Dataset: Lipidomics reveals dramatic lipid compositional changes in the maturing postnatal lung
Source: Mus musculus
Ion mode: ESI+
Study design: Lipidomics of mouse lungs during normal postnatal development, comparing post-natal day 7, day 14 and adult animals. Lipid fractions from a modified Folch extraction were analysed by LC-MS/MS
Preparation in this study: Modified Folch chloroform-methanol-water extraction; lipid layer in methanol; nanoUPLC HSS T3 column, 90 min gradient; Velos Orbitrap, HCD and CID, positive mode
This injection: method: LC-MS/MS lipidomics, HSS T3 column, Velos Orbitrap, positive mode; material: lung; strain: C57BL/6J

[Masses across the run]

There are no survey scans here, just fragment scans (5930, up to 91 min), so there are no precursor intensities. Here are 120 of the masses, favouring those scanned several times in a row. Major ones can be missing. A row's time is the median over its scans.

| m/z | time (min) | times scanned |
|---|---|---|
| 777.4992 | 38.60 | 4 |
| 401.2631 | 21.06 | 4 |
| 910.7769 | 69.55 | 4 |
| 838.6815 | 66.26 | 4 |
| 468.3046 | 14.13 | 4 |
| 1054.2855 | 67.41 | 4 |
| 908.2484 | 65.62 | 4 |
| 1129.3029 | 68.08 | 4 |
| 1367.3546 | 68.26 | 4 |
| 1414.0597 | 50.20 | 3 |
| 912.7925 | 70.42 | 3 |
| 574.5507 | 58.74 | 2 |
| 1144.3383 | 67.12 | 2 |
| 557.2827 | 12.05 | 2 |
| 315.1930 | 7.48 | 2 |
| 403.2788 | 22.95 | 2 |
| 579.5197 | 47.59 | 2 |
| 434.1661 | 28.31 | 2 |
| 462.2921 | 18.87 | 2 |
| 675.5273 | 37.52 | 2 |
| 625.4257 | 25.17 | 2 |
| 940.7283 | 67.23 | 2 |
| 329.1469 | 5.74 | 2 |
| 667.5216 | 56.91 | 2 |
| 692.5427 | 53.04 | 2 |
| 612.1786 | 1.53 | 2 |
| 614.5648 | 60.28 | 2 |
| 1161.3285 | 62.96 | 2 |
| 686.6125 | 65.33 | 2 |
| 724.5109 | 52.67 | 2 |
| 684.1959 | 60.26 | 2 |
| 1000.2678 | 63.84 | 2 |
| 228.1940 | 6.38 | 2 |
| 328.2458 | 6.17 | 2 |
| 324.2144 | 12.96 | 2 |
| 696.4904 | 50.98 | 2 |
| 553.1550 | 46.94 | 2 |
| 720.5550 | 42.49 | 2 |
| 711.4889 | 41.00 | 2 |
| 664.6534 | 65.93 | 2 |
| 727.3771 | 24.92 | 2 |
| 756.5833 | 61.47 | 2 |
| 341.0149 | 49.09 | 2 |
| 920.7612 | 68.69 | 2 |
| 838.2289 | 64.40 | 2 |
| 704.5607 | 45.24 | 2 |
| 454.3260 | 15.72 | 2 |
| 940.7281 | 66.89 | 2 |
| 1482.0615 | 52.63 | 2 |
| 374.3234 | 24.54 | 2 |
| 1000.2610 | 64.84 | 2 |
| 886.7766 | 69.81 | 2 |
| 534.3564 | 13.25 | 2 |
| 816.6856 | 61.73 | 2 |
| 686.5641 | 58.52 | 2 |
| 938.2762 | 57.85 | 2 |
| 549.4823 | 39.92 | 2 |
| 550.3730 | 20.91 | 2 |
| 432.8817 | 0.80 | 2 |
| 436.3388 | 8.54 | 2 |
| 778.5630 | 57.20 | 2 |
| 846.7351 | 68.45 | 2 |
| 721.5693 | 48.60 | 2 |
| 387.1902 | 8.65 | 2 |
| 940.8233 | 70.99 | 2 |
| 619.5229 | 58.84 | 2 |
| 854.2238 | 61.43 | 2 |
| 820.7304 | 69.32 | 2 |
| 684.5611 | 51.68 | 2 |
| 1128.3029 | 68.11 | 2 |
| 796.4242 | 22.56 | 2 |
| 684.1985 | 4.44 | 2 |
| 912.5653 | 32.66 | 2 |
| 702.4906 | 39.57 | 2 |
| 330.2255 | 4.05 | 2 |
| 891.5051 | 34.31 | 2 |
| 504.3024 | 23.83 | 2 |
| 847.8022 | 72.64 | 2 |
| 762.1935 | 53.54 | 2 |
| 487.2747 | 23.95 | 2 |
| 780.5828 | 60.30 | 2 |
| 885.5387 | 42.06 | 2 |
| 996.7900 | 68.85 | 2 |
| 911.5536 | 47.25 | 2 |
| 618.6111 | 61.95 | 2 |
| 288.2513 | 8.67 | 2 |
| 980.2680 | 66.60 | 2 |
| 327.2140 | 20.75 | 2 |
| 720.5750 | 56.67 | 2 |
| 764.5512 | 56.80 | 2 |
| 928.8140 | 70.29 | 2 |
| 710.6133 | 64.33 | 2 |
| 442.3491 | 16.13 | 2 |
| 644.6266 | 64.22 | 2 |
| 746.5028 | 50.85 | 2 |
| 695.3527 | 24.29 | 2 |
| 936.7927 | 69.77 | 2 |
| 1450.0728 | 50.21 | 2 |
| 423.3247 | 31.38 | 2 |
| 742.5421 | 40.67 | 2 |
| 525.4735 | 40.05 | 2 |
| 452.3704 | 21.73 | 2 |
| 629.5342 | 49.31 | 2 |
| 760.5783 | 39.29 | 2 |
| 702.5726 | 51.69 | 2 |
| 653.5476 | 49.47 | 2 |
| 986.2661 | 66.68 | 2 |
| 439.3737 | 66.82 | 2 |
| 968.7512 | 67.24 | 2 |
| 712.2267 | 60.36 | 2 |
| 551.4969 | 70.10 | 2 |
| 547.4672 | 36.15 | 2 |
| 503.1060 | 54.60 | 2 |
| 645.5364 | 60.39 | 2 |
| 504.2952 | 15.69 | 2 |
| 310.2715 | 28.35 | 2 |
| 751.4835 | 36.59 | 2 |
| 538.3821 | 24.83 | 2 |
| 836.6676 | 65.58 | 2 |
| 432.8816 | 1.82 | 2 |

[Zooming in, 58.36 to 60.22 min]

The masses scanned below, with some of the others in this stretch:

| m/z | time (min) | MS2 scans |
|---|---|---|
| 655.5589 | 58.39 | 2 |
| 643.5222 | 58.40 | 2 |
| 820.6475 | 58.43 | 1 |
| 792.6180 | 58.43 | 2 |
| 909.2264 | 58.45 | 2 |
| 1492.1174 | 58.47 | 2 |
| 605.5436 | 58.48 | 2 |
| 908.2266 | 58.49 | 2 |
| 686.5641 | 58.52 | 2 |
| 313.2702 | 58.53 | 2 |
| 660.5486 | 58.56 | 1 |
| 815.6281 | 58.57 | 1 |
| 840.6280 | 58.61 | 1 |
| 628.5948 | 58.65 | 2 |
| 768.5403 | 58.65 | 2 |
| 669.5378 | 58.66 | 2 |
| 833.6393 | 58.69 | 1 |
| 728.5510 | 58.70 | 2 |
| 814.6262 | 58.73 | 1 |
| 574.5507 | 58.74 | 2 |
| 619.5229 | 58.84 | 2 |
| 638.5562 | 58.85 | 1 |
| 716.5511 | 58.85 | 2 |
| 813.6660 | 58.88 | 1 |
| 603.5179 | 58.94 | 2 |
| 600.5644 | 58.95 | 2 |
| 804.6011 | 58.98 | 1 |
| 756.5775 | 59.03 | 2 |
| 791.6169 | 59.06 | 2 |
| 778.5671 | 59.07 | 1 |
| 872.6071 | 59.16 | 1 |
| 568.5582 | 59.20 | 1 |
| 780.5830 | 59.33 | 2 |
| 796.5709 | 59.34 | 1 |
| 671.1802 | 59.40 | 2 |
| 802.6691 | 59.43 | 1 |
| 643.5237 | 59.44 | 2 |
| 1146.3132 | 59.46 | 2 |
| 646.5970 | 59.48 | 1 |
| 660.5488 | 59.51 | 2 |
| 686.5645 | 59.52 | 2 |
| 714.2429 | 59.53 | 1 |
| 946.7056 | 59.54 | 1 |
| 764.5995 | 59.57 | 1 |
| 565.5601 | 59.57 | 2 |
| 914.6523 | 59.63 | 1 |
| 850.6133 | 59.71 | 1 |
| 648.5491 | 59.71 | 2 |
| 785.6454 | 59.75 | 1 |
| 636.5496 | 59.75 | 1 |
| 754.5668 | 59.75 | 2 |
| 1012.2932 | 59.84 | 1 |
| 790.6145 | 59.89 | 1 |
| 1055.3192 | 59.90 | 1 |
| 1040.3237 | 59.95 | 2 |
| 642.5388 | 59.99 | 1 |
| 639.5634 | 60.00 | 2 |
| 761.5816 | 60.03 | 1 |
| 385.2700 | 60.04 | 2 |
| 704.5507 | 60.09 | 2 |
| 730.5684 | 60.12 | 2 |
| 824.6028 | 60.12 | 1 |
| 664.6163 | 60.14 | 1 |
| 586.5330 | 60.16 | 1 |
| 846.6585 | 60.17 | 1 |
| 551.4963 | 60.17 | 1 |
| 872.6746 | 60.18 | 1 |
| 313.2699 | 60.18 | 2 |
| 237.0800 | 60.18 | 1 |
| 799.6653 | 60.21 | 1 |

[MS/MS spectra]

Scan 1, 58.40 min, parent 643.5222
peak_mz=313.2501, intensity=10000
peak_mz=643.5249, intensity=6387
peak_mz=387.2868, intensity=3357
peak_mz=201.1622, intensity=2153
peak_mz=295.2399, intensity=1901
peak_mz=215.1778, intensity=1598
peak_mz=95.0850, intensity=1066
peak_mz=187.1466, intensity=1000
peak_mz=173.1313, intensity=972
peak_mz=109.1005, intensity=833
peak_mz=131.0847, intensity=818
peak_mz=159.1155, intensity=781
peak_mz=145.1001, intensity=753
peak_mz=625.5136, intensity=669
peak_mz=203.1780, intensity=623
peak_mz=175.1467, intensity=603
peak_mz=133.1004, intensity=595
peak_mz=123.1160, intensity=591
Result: Likely formula C41H70O5 ([M+H]+, ion C41H71O5+). Class: Glycerolipids.
Peak formulas, by exact mass: 643.5249 C41H71O5+ precursor; 625.5136 C41H69O4+ (H2O lost); 387.2868 C25H39O3+; 313.2501 C22H33O+; 295.2399 C22H31+; 215.1778 C16H23+; 203.1780 C15H23+; 201.1622 C15H21+; 187.1466 C14H19+; 175.1467 C13H19+; 173.1313 C13H17+; 159.1155 C12H15+; 145.1001 C11H13+; 133.1004 C10H13+; 131.0847 C10H11+; 123.1160 C9H15+; 109.1005 C8H13+; 95.0850 C7H11+

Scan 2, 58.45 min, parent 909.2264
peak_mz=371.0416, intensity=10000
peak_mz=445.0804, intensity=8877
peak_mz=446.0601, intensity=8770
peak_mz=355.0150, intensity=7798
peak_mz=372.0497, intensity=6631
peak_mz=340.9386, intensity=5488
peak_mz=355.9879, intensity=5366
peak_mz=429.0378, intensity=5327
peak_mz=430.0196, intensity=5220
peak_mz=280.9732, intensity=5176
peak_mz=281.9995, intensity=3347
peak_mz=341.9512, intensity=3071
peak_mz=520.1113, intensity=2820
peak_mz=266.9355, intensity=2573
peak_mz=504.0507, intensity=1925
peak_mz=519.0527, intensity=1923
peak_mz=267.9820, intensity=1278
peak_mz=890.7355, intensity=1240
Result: Likely siloxane background ion. This scan alone may not settle the call.

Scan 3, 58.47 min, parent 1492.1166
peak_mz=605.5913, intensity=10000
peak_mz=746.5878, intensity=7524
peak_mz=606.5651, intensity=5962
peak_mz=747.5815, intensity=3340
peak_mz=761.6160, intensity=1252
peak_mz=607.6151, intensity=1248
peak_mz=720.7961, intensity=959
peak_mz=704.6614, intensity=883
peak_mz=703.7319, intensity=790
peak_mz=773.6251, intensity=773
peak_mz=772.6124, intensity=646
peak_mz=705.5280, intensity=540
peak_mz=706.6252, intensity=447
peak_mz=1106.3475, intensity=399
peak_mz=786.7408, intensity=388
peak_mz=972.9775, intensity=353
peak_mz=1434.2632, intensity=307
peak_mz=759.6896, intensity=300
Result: Ion formula probably C82H161N2O16P2+. This ion alone may not settle the call. Some main peaks are unassigned, so the spectrum may be mixed.

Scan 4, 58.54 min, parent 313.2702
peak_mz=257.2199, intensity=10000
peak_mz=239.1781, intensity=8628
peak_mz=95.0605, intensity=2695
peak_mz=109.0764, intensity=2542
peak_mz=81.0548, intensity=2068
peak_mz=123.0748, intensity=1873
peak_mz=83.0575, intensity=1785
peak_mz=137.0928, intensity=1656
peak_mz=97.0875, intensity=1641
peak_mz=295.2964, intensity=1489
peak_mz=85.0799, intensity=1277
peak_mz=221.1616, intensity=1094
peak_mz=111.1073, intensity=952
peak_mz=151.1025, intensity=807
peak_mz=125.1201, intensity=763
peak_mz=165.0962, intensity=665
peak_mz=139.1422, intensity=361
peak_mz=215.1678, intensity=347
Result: Ion formula C19H37O3+; adduct and structure open. This scan alone may not settle the call. Some main peaks are unassigned, so the spectrum may be mixed.

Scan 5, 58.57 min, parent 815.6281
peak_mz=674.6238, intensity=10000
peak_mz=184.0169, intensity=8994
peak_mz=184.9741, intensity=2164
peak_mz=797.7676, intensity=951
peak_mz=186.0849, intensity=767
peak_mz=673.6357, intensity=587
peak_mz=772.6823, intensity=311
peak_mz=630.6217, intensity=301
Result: Ion formula probably C46H89NO8P+. The selected precursor is its M+1 isotope peak.

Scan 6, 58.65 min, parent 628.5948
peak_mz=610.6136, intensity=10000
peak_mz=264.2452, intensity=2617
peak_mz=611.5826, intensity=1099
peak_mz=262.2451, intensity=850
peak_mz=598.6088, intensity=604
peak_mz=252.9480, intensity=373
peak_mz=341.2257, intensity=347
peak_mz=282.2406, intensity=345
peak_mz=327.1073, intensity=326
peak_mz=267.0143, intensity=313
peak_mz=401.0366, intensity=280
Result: Ion formula C42H78NO2+; adduct and structure open. This scan alone may not settle the call. Some main peaks are unassigned, so the spectrum may be mixed.

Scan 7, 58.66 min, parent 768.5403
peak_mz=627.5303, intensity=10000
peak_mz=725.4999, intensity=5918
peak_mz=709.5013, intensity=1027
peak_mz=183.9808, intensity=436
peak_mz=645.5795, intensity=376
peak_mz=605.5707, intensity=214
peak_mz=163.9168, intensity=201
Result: Probably PE 36:1, C41H80NO8P, as [M+Na]+. This scan alone may not settle the call.

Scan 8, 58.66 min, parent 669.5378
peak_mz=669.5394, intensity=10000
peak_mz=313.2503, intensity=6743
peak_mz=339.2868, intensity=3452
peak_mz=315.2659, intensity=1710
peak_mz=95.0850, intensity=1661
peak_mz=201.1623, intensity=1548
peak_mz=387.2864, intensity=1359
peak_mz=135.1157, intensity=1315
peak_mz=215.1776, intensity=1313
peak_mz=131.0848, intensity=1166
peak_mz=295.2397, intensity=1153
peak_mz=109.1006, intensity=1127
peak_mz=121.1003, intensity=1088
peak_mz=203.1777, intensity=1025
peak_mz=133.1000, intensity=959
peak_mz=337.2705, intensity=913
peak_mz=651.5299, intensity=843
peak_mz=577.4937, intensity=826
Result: Ion formula probably C43H73O5+.
Peak formulas, by exact mass: 669.5394 C43H73O5+ precursor; 651.5299 C43H71O4+ (H2O lost); 577.4937 C40H65O2+ (C3H8O3 lost); 387.2864 C25H39O3+; 339.2868 C21H39O3+; 337.2705 C21H37O3+; 315.2659 C22H35O+; 313.2503 C22H33O+; 295.2397 C22H31+; 215.1776 C16H23+; 203.1777 C15H23+; 201.1623 C15H21+; 135.1157 C10H15+; 133.1000 C10H13+; 131.0848 C10H11+; 121.1003 C9H13+; 109.1006 C8H13+; 95.0850 C7H11+

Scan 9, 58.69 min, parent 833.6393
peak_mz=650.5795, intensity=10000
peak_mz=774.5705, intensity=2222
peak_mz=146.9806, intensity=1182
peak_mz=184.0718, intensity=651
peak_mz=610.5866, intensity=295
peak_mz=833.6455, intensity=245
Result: Likely formula C47H91N2O6P ([M+Na]+, ion C47H91N2NaO6P+). Class: Sphingolipids.
Peak formulas, by exact mass: 833.6455 C47H91N2NaO6P+ precursor; 774.5705 C44H82NNaO6P+ (C3H9N lost); 146.9806 C2H5NaO4P+

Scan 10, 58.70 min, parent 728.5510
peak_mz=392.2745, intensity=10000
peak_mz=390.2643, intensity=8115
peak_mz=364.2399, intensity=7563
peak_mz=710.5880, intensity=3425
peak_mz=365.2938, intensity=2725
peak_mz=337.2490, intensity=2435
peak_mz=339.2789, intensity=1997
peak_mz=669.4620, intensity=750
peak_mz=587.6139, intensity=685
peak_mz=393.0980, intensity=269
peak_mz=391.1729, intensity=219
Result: Ion formula C41H79NO7P+; adduct and structure open. This scan alone may not settle the call.

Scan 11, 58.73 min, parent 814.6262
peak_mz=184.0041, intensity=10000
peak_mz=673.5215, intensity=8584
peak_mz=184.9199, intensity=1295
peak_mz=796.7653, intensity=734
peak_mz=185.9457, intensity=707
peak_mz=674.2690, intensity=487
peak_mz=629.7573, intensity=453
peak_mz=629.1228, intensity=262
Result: Ion formula probably C46H89NO8P+. This scan alone may not settle the call.

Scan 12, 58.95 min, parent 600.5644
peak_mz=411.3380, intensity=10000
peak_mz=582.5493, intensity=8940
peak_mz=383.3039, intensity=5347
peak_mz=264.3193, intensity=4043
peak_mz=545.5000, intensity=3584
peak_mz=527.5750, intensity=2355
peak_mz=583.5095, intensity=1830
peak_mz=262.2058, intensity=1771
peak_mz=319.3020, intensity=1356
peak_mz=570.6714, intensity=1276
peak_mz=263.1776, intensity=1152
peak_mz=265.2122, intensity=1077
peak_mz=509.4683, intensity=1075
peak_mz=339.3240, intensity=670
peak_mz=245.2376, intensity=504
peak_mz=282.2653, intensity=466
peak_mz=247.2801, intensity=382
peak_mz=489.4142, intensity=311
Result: Ion formula probably C40H74NO2+. This scan alone may not settle the call. Some main peaks are unassigned, so the spectrum may be mixed.

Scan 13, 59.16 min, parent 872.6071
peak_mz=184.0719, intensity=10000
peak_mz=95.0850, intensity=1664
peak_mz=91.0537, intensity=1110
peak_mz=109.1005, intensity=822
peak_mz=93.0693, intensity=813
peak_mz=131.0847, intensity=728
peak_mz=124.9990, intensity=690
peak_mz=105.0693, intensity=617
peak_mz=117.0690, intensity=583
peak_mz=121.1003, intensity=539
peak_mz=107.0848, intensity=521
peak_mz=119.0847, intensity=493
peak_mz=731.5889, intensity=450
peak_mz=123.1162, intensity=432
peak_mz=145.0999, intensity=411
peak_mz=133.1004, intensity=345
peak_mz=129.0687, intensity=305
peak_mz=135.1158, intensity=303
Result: Level 4: C51H87NO8P+.
Peak formulas, by exact mass: 184.0719 C5H15NO4P+; 145.0999 C11H13+; 131.0847 C10H11+; 124.9990 C2H6O4P+; 123.1162 C9H15+; 121.1003 C9H13+; 119.0847 C9H11+; 117.0690 C9H9+; 109.1005 C8H13+; 107.0848 C8H11+; 105.0693 C8H9+; 95.0850 C7H11+; 93.0693 C7H9+; 91.0537 C7H7+

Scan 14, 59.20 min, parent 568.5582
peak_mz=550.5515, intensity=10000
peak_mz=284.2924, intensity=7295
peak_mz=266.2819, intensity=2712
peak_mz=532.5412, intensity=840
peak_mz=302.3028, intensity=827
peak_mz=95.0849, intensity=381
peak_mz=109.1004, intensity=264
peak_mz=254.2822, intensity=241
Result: Lipid Cer 36:0;O2 (C36H73NO3, [M+H]+); chains and positions are not fixed.
Peak formulas, by exact mass: 550.5515 C36H72NO2+ (H2O lost); 532.5412 C36H70NO+ (2 H2O lost); 302.3028 C18H40NO2+; 284.2924 C18H38NO+; 266.2819 C18H36N+

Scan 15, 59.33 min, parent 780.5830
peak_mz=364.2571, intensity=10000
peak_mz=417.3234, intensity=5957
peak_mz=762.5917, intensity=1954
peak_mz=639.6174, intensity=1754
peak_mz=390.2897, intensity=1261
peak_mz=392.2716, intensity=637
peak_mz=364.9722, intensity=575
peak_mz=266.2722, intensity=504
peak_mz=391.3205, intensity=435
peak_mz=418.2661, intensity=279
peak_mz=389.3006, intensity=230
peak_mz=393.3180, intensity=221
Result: Ion formula C45H83NO7P+; adduct and structure open. Class: Glycerophospholipids.
Peak formulas, by exact mass: 364.2571 C18H39NO4P+

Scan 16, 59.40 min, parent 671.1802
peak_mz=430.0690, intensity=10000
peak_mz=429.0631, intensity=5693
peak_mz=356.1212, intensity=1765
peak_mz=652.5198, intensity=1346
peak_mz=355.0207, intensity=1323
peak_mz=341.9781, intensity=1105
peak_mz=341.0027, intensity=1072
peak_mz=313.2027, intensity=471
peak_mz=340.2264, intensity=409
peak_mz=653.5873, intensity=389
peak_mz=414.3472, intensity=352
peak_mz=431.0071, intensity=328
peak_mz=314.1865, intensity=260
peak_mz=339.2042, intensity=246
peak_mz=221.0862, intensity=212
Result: Likely siloxane background ion. This scan alone may not settle the call.

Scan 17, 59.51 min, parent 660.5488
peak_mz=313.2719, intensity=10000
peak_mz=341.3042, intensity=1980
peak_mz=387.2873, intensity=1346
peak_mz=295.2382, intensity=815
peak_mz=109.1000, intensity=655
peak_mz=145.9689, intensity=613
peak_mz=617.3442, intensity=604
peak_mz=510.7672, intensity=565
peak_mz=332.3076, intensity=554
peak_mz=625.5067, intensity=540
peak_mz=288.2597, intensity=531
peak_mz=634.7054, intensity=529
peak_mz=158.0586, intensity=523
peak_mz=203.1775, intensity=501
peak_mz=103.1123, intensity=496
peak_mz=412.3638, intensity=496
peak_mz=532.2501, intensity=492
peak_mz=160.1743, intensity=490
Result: Ion formula probably C41H74NO5+.
Peak formulas, by exact mass: 387.2873 C25H39O3+; 341.3042 C21H41O3+; 313.2719 C19H37O3+; 203.1775 C15H23+; 158.0586 C10H8NO+; 109.1000 C8H13+

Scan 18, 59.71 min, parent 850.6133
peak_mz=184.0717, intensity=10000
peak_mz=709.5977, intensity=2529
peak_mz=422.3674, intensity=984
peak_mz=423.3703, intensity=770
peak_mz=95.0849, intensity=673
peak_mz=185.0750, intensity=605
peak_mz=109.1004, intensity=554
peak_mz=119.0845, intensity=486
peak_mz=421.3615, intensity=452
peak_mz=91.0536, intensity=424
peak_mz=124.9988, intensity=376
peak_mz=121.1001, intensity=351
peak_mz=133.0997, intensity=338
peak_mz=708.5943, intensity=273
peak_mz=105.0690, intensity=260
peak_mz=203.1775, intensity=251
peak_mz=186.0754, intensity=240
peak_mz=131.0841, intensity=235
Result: Losses from the precursor: C2H8NO4P to 709.5977. Low-mass fragments fit 109.1004 C8H13+, 95.0849 C7H11+. No formula scored well. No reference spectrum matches.

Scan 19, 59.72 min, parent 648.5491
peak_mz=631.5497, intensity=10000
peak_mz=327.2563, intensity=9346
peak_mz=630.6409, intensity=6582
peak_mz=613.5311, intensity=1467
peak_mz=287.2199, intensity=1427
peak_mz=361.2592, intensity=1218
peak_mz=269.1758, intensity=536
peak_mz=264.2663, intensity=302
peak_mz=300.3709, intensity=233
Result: Ion formula probably C40H74NO5+.

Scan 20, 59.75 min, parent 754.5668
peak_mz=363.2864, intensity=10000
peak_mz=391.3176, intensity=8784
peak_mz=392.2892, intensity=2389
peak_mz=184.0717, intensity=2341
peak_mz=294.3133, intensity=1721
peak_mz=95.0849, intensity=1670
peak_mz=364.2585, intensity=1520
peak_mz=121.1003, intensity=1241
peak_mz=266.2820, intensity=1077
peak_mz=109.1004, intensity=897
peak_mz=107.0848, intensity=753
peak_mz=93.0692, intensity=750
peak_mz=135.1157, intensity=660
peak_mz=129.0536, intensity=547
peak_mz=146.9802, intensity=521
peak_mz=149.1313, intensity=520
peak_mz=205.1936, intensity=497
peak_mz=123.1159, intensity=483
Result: Ion formula C43H81NO7P+; adduct and structure open. Class: Glycerophospholipids.
Peak formulas, by exact mass: 392.2892 C20H43NO4P+; 391.3176 C25H43O3+; 364.2585 C18H39NO4P+; 363.2864 C23H39O3+; 294.3133 C20H40N+; 266.2820 C18H36N+; 205.1936 C15H25+; 184.0717 C5H15NO4P+; 149.1313 C11H17+; 135.1157 C10H15+; 129.0536 C6H9O3+; 123.1159 C9H15+; 121.1003 C9H13+; 109.1004 C8H13+; 107.0848 C8H11+; 95.0849 C7H11+; 93.0692 C7H9+

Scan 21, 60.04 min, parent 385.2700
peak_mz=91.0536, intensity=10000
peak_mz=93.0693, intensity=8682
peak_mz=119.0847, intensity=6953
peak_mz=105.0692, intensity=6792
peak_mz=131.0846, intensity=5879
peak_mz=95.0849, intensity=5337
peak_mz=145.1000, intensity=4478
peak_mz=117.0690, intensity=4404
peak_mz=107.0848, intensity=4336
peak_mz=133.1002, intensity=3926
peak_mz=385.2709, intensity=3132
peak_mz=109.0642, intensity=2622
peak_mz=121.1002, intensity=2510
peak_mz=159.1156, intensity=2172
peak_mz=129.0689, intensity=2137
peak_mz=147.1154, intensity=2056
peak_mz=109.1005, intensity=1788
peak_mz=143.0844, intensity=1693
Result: Ion formula C25H37O3+; adduct and structure open.
Peak formulas, by exact mass: 385.2709 C25H37O3+ precursor; 159.1156 C12H15+; 147.1154 C11H15+; 145.1000 C11H13+; 143.0844 C11H11+; 133.1002 C10H13+; 131.0846 C10H11+; 129.0689 C10H9+; 121.1002 C9H13+; 119.0847 C9H11+; 117.0690 C9H9+; 109.1005 C8H13+; 109.0642 C7H9O+; 107.0848 C8H11+; 105.0692 C8H9+; 95.0849 C7H11+; 93.0693 C7H9+; 91.0536 C7H7+

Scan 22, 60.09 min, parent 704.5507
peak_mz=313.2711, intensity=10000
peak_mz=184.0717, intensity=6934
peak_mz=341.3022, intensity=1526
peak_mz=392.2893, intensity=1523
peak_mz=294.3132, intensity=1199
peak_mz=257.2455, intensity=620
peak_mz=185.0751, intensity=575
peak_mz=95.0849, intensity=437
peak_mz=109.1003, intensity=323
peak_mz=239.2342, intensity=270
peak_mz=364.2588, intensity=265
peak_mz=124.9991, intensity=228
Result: ether phosphatidylcholine; PC O-31:1; C39H78NO7P; [M+H]+.
Peak formulas, by exact mass: 392.2893 C20H43NO4P+; 341.3022 C21H41O3+; 313.2711 C19H37O3+; 294.3132 C20H40N+; 257.2455 C16H33O2+; 184.0717 C5H15NO4P+; 95.0849 C7H11+

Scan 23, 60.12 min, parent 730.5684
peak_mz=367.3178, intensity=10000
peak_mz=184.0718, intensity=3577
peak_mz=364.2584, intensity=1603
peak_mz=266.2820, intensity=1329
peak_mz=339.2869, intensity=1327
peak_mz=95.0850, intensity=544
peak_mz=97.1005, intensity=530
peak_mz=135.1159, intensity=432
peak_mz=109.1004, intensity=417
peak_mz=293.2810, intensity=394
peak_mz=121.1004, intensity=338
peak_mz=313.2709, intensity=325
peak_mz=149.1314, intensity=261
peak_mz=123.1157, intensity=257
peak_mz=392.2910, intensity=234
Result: Ion formula C41H81NO7P+; adduct and structure open. Class: Glycerophospholipids.
Peak formulas, by exact mass: 367.3178 C23H43O3+; 364.2584 C18H39NO4P+; 339.2869 C21H39O3+; 266.2820 C18H36N+; 184.0718 C5H15NO4P+; 135.1159 C10H15+; 109.1004 C8H13+; 97.1005 C7H13+; 95.0850 C7H11+

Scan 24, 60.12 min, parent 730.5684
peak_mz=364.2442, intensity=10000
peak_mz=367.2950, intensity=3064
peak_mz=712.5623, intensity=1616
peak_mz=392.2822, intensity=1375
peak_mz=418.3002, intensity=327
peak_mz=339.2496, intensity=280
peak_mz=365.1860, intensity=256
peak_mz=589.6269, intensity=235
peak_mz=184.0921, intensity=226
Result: Likely formula C41H80NO7P ([M+H]+, ion C41H81NO7P+). Class: Glycerophospholipids. This scan alone may not settle the call.
Peak formulas, by exact mass: 712.5623 C41H79NO6P+ (H2O lost); 367.2950 C19H44O4P+; 364.2442 C21H34NO4+

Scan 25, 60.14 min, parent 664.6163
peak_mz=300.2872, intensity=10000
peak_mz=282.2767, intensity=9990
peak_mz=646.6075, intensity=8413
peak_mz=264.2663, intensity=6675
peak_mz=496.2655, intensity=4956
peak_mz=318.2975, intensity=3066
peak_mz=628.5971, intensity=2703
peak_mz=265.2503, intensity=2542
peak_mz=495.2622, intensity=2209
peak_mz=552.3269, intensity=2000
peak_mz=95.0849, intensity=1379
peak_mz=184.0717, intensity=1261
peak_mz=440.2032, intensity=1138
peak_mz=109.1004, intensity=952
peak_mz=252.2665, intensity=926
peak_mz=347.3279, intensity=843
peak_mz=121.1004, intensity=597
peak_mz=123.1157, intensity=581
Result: Tentatively the lipid Cer 42:2;O3 (C42H81NO4, [M+H]+).
Peak formulas, by exact mass: 646.6075 C42H80NO3+ (H2O lost); 628.5971 C42H78NO2+ (2 H2O lost); 347.3279 C24H43O+; 318.2975 C18H40NO3+; 300.2872 C18H38NO2+; 282.2767 C18H36NO+; 265.2503 C18H33O+; 264.2663 C18H34N+; 252.2665 C17H34N+; 123.1157 C9H15+; 121.1004 C9H13+; 109.1004 C8H13+; 95.0849 C7H11+

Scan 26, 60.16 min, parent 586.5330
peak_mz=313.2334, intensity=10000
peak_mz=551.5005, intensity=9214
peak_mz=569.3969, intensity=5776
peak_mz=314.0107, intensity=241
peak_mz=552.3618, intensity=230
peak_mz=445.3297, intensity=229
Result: Ion formula probably C35H72NO5+. This scan alone may not settle the call. Some main peaks are unassigned, so the spectrum may be mixed.

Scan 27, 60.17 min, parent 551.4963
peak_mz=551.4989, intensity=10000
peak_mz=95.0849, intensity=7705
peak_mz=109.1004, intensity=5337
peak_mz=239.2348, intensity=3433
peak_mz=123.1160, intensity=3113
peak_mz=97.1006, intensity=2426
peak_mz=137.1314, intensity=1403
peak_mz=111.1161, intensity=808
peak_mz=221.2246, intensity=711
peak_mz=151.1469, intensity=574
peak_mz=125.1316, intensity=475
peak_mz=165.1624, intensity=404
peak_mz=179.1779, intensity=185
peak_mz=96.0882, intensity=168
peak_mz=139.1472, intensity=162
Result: Ion formula C35H67O4+; adduct and structure open. Class: Glycerolipids.
Peak formulas, by exact mass: 551.4989 C35H67O4+ precursor; 239.2348 C16H31O+; 221.2246 C16H29+; 165.1624 C12H21+; 151.1469 C11H19+; 137.1314 C10H17+; 125.1316 C9H17+; 123.1160 C9H15+; 111.1161 C8H15+; 109.1004 C8H13+; 97.1006 C7H13+; 95.0849 C7H11+

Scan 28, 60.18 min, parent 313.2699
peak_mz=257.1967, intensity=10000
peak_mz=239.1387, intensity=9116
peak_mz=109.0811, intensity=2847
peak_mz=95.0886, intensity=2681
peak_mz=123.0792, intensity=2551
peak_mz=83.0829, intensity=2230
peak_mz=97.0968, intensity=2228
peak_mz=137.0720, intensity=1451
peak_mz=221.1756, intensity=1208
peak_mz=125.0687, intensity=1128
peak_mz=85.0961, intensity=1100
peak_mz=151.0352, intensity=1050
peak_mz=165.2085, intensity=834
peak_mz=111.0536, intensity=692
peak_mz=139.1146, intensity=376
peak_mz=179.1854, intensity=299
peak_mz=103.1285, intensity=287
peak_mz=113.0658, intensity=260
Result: Ion formula C19H37O3+; adduct and structure open. This scan alone may not settle the call. Some main peaks are unassigned, so the spectrum may be mixed.

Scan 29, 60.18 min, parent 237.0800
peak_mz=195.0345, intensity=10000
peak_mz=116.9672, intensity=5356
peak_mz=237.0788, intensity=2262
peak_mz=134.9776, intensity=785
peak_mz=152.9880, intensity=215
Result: Likely inorganic or metal-containing ion.

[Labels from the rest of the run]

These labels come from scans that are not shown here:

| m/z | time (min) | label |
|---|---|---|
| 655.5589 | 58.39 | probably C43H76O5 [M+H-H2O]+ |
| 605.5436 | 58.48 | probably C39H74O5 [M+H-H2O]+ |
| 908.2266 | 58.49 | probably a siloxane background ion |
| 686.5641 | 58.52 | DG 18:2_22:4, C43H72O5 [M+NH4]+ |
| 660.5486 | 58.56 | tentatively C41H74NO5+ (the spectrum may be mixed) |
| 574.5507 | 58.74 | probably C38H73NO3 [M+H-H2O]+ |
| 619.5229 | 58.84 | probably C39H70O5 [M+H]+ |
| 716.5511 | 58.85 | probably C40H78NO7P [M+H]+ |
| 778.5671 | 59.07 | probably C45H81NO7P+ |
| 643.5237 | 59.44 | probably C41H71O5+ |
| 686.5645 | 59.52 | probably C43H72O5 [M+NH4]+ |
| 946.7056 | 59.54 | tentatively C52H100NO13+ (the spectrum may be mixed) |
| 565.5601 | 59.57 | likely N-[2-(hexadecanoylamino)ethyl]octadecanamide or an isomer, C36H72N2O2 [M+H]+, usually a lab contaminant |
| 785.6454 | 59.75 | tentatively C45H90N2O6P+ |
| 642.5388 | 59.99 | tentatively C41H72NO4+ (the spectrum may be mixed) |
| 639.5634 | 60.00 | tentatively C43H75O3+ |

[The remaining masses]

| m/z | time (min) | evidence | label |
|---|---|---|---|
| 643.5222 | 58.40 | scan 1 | probably C41H70O5 [M+H]+ |
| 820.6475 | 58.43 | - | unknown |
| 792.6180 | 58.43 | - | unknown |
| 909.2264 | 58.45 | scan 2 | probably a siloxane background ion |
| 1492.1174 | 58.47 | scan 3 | tentatively C82H161N2O16P2+ (the spectrum may be mixed) |
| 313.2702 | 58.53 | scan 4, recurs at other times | probably C19H37O3+ (the spectrum may be mixed) (perhaps background, or a peak's tail) |
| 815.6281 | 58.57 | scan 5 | perhaps an isotope peak of C46H89NO8P+ |
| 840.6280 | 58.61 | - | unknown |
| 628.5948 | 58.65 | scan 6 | probably C42H78NO2+ (the spectrum may be mixed) |
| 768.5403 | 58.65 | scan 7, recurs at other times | likely PE 36:1, C41H80NO8P [M+Na]+ (perhaps background, or a peak's tail) |
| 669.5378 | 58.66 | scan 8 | tentatively C43H73O5+ |
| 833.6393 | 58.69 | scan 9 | probably C47H91N2O6P [M+Na]+ |
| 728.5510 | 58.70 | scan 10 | probably C41H79NO7P+ |
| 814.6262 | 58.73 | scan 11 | tentatively C46H89NO8P+ |
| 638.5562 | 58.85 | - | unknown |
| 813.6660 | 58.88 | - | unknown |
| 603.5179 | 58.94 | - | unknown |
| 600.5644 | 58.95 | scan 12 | tentatively C40H74NO2+ (the spectrum may be mixed) |
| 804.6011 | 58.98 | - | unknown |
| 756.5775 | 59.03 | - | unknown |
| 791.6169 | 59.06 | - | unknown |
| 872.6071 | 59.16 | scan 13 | C51H87NO8P+ |
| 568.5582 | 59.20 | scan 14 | Cer 36:0;O2, C36H73NO3 [M+H]+ |
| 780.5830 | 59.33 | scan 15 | C45H83NO7P+ |
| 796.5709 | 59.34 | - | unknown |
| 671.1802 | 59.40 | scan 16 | probably a siloxane background ion |
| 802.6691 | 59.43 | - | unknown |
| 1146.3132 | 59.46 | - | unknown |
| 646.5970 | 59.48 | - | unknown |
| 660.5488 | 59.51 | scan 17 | tentatively C41H74NO5+ |
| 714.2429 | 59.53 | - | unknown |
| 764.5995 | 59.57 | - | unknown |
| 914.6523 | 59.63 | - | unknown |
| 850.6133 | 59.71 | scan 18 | unknown |
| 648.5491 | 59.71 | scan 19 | tentatively C40H74NO5+ |
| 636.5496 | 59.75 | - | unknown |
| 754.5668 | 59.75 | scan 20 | C43H81NO7P+ |
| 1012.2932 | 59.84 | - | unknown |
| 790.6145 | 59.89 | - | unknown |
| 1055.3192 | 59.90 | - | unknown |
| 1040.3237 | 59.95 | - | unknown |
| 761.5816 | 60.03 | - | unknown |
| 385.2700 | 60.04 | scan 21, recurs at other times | C25H37O3+ (perhaps background, or a peak's tail) |
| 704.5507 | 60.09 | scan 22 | PC O-31:1, C39H78NO7P [M+H]+ |
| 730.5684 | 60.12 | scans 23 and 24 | probably C41H80NO7P [M+H]+ |
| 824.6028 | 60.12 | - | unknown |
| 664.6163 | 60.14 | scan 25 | tentatively Cer 42:2;O3, C42H81NO4 [M+H]+ |
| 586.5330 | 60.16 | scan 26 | tentatively C35H72NO5+ (the spectrum may be mixed) |
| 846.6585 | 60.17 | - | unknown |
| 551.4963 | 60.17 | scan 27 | C35H67O4+ |
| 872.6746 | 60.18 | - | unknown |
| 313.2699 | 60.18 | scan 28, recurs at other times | probably C19H37O3+ (the spectrum may be mixed) (perhaps background, or a peak's tail) |
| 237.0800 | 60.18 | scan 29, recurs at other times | probably an inorganic or metal-containing ion (perhaps background, or a peak's tail) |
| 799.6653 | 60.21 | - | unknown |